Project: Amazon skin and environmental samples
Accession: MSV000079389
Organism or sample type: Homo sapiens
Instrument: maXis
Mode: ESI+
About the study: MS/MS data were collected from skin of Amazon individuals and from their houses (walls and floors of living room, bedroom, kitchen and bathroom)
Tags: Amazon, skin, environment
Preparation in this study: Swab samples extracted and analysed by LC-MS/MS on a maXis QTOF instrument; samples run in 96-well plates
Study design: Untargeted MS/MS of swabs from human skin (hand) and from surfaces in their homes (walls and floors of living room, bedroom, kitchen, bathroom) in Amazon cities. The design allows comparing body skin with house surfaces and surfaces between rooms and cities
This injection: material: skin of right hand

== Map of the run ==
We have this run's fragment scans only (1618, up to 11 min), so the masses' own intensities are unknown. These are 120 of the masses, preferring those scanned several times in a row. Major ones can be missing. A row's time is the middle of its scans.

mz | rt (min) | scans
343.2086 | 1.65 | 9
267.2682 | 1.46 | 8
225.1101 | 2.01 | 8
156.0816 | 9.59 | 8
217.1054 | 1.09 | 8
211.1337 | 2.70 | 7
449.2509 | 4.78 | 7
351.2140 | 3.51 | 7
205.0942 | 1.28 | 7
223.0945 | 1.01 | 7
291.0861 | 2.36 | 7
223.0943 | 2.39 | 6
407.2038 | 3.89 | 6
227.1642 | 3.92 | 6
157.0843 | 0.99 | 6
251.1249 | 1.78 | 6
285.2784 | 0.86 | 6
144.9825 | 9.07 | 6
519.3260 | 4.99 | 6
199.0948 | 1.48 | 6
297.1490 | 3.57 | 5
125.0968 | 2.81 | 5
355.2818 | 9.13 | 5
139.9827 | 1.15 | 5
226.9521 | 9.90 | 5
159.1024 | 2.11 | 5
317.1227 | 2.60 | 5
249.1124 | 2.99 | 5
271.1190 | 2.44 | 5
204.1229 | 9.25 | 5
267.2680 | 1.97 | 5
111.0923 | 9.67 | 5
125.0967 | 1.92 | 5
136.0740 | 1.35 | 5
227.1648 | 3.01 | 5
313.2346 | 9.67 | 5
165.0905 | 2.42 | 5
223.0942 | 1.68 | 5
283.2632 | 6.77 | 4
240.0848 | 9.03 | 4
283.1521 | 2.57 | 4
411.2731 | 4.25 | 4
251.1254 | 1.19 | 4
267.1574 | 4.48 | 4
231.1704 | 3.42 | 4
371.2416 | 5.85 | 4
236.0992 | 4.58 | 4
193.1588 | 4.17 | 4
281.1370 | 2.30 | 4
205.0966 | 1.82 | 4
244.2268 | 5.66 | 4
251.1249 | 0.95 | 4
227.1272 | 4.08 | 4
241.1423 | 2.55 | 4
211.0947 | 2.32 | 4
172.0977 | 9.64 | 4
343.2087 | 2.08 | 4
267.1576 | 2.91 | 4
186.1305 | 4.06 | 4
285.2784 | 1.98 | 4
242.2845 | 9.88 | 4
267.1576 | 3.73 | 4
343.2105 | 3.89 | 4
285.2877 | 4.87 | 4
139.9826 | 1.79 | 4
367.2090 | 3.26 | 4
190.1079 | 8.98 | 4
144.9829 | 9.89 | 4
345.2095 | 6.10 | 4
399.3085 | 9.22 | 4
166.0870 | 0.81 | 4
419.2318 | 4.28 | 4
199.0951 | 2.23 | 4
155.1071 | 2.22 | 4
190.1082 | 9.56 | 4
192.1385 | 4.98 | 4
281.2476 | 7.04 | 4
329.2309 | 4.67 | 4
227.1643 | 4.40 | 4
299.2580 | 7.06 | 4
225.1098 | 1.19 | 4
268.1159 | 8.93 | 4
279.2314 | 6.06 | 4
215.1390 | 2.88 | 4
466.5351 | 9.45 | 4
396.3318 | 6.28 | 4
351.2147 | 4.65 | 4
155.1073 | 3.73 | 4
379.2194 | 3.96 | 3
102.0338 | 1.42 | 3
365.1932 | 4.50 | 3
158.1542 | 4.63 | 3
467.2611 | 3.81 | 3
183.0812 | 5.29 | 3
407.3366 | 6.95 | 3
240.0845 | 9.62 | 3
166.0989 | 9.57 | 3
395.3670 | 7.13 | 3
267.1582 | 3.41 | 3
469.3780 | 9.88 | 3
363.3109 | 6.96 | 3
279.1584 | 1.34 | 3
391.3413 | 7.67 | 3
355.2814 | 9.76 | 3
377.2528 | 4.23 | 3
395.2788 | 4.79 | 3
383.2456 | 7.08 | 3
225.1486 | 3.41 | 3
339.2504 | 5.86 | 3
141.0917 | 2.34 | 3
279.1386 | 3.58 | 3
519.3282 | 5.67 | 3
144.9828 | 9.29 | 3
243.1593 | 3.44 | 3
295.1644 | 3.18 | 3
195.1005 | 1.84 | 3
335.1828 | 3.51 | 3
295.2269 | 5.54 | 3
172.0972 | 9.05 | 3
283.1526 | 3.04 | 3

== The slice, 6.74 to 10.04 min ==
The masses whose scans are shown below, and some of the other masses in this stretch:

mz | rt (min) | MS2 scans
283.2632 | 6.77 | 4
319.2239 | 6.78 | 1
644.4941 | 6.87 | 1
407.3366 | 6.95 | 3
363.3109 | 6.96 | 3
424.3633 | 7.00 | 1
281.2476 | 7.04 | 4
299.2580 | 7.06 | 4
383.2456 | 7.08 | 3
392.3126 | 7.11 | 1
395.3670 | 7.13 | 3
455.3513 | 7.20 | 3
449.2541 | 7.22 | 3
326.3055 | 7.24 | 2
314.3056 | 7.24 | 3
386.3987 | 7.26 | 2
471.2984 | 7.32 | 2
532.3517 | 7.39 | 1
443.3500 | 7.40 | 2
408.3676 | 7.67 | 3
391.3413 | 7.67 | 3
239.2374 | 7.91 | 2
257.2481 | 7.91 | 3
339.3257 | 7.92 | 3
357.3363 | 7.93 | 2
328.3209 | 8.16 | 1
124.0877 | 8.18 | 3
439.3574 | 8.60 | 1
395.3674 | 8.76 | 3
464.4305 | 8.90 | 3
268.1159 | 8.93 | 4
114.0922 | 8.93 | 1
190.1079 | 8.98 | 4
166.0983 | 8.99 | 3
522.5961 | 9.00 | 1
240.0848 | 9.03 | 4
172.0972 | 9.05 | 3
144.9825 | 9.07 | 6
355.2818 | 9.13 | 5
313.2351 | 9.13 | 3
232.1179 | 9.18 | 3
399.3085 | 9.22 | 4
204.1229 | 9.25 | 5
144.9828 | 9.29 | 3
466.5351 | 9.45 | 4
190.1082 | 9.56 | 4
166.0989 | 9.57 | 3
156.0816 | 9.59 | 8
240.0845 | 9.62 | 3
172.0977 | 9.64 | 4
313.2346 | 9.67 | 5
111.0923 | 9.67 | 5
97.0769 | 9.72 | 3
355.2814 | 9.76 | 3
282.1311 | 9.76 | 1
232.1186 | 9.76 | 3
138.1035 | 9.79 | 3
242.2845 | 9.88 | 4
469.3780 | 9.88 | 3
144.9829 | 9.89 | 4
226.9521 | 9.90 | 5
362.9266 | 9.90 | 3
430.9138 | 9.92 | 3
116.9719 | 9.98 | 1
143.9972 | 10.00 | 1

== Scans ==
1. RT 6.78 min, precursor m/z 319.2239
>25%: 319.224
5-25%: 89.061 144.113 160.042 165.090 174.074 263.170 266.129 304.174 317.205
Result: Ion formula C18H32NaO3+; adduct and structure open. Another ion of the same compound would help confirm this.

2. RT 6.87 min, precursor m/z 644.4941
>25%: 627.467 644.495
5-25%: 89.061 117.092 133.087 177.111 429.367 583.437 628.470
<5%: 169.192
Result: Ion formula probably C32H70NO11+. Another ion of the same compound would help confirm this.

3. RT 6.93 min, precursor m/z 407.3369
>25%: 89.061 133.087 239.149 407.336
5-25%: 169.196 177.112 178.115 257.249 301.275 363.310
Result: Tentative: Laureth-5 (C22H46O6, [M+H]+), C(CCCCCCCC)CCCOCCOCCOCCOCCOCCO, or a close isomer. Chain isomers are possible. (Organooxygen compounds).
Peak formulas, by exact mass: 169.196: C12H25+; 239.149: C10H23O6+; 407.336: C22H47O6+ precursor

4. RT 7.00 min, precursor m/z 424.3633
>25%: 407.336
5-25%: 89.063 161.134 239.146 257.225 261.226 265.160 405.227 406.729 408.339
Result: Elutes with scan 3, and the two masses fit one molecule, C22H46O6, as [M+H]+ there and [M+NH4]+ here. Likely Laureth-5, CCCCCCCCCCCCOCCOCCOCCOCCOCCO or a close isomer (C22H46O6, [M+NH4]+).

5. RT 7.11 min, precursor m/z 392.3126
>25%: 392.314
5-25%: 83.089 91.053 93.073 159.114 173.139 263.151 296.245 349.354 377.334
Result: Ion formula probably C22H43NNaO3+. Another ion of the same compound would help confirm this. Some main peaks are unassigned, so the spectrum may be mixed.

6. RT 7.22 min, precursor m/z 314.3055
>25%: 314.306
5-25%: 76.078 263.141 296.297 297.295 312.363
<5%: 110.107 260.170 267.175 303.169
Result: Ion formula probably C19H40NO2+.

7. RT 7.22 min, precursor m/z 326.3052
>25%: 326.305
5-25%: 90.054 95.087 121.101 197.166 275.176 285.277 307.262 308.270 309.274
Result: Ion formula C20H40NO2+; adduct and structure open.

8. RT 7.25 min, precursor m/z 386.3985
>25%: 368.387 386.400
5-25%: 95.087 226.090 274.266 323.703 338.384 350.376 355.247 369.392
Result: Ion formula probably C24H52NO2+. This scan alone may not settle the call.

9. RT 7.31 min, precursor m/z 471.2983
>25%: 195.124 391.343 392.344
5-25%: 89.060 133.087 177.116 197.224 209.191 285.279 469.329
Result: Tentatively CCCCCCCCCCCCCCOCCOCCOCCOCCOS(=O)(=O)O or a related isomer (C22H46O8S, [M+H]+). Class: Organic sulfuric acids and derivatives. This scan alone may not settle the call.
Peak formulas, by exact mass: 89.060: C4H9O2+; 133.087: C6H13O3+; 209.191: C14H25O+; 285.279: C18H37O2+; 391.343: C22H47O5+ (loss of SO3)

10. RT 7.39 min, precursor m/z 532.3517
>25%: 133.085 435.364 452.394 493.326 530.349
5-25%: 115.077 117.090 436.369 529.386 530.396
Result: Ion formula probably C24H54NO9S+. The call may need more than this one scan.

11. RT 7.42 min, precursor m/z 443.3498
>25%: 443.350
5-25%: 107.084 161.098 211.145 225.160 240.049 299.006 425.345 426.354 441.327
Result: Ion formula probably C29H47O3+. This scan alone may not settle the call.

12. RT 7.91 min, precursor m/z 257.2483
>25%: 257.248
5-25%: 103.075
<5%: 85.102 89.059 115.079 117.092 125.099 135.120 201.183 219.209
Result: Ion formula C16H33O2+; adduct and structure open. Class: Fatty Acyls.
Peak formulas, by exact mass: 85.102: C6H13+; 103.075: C5H11O2+; 117.092: C6H13O2+; 257.248: C16H33O2+ precursor
Chance of each structure for C16H32O2 [M+H]+: Methyl pentadecanoate, CCCCCCCCCCCCCCC(=O)OC, p=50%; not listed, p=50%

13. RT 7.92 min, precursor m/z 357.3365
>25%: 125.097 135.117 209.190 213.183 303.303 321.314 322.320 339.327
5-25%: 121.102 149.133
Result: Ion formula C22H45O3+; adduct and structure open. Class: Fatty Acyls.
Peak formulas, by exact mass: 121.102: C9H13+; 125.097: C8H13O+; 135.117: C10H15+; 149.133: C11H17+; 303.303: C22H39+ (loss of 3 H2O); 321.314: C22H41O+ (loss of 2 H2O); 339.327: C22H43O2+ (loss of H2O)

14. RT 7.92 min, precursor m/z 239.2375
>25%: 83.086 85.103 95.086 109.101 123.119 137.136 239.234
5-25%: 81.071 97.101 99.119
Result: Ion formula C16H31O+; adduct and structure open.
Peak formulas, by exact mass: 81.071: C6H9+; 83.086: C6H11+; 95.086: C7H11+; 97.101: C7H13+; 109.101: C8H13+; 239.234: C16H31O+ precursor
Chance of each structure for C16H30O [M+H]+: Muscone, CC1CCCCCCCCCCCCC(=O)C1, p=23%; not listed, p=77%

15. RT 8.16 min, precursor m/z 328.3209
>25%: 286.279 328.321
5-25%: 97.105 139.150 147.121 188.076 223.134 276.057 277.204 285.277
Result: Ion formula probably C20H42NO2+. Some main peaks are unassigned, so the spectrum may be mixed.

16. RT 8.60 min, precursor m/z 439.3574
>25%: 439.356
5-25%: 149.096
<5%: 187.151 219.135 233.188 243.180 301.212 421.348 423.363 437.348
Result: Ion formula C30H47O2+; adduct and structure open.

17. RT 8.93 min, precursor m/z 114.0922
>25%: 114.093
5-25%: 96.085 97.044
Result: Ion formula C6H12NO+; adduct and structure open. This scan alone may not settle the call.

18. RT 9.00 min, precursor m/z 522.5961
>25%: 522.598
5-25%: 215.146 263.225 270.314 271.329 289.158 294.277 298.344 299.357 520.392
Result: Ion formula probably C36H76N+.

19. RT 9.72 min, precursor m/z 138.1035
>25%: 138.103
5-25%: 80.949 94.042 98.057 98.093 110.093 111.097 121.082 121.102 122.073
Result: Ion formula probably C7H12N3+. This scan alone may not settle the call.

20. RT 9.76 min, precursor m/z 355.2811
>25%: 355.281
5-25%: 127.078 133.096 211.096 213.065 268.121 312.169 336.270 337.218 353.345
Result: Ion formula probably C19H40NaO4+. Another ion of the same compound would help confirm this.

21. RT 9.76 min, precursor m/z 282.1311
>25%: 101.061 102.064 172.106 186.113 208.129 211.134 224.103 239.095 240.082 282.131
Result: Losses from the precursor: C3H6 to 240.082. By mass alone: 101.061 C5H9O2+. No confident formula. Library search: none.

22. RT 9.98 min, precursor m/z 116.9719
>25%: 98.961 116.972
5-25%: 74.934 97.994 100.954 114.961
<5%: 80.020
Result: Tentatively Chloroacetic acid, O=C(O)CCl (C2H3ClO2, [M+Na]+).

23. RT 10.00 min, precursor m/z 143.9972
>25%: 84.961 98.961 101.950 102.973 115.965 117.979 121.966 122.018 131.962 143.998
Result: Losses from the precursor: C2H4 to 115.965, C3H6 to 101.950. No confident formula. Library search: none.

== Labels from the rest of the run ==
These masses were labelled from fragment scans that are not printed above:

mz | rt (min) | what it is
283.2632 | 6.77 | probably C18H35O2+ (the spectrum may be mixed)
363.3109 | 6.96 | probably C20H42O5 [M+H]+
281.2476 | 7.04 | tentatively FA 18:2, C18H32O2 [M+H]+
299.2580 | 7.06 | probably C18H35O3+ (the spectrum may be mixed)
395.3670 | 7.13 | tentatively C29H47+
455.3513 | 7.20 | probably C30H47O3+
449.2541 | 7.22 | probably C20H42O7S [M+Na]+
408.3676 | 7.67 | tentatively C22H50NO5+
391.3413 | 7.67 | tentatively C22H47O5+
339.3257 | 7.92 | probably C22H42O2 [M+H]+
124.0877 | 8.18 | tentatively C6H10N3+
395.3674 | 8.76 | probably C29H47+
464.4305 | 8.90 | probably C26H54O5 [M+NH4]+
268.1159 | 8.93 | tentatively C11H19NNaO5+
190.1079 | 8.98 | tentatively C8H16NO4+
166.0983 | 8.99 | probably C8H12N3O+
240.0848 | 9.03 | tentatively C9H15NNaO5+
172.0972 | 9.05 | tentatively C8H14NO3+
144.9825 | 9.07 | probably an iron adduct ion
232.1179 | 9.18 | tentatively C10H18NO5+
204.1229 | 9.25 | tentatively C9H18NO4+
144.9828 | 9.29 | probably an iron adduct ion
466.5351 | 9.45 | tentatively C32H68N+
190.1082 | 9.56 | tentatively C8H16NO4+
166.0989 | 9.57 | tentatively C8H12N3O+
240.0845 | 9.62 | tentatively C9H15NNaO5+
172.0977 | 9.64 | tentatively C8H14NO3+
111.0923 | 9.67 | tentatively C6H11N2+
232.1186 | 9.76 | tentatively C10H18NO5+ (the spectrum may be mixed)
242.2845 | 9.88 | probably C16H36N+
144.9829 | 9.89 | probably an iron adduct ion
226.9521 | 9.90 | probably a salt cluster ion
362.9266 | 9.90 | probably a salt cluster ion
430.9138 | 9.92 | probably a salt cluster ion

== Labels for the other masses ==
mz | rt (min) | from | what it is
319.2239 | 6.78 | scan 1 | probably C18H32NaO3+
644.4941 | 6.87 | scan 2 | tentatively C32H70NO11+
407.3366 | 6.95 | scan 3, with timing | probably [M+H]+ of the molecule that gives 424.3633 (likely Laureth-5 or an isomer), usually a lab contaminant
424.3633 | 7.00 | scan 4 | likely Laureth-5 or an isomer, C22H46O6 [M+NH4]+, usually a lab contaminant
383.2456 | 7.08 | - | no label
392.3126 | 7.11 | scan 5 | tentatively C22H43NNaO3+ (the spectrum may be mixed)
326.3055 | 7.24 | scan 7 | probably C20H40NO2+
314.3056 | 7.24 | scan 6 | tentatively C19H40NO2+
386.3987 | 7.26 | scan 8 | tentatively C24H52NO2+
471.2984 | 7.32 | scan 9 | tentatively CCCCCCCCCCCCCCOCCOCCOCCOCCOS(=O)(=O)O or an isomer, C22H46O8S [M+H]+, usually a lab contaminant
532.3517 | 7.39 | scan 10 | tentatively C24H54NO9S+
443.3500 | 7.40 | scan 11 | tentatively C29H47O3+
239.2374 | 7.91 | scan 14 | C16H31O+
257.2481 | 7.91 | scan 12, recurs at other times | C16H33O2+ (perhaps background, or a peak's tail)
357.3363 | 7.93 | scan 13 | C22H45O3+
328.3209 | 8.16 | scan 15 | tentatively C20H42NO2+ (the spectrum may be mixed)
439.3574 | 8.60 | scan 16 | probably C30H47O2+
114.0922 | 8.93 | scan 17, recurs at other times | probably C6H12NO+ (perhaps background, or a peak's tail)
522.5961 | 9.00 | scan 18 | tentatively C36H76N+
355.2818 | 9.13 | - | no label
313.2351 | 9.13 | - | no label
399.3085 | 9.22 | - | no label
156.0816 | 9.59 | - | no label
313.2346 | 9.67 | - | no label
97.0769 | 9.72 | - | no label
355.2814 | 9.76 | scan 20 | tentatively C19H40NaO4+
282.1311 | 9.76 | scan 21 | no label
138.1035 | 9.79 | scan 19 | tentatively C7H12N3+
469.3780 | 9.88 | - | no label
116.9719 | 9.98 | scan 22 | tentatively Chloroacetic acid, C2H3ClO2 [M+Na]+
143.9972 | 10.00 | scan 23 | no label

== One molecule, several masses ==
- At 7.00 min, 2 masses probably come from one molecule, likely Laureth-5 or an isomer (C22H46O6), usually a lab contaminant: 424.3633 [M+NH4]+ and 407.3366 [M+H]+.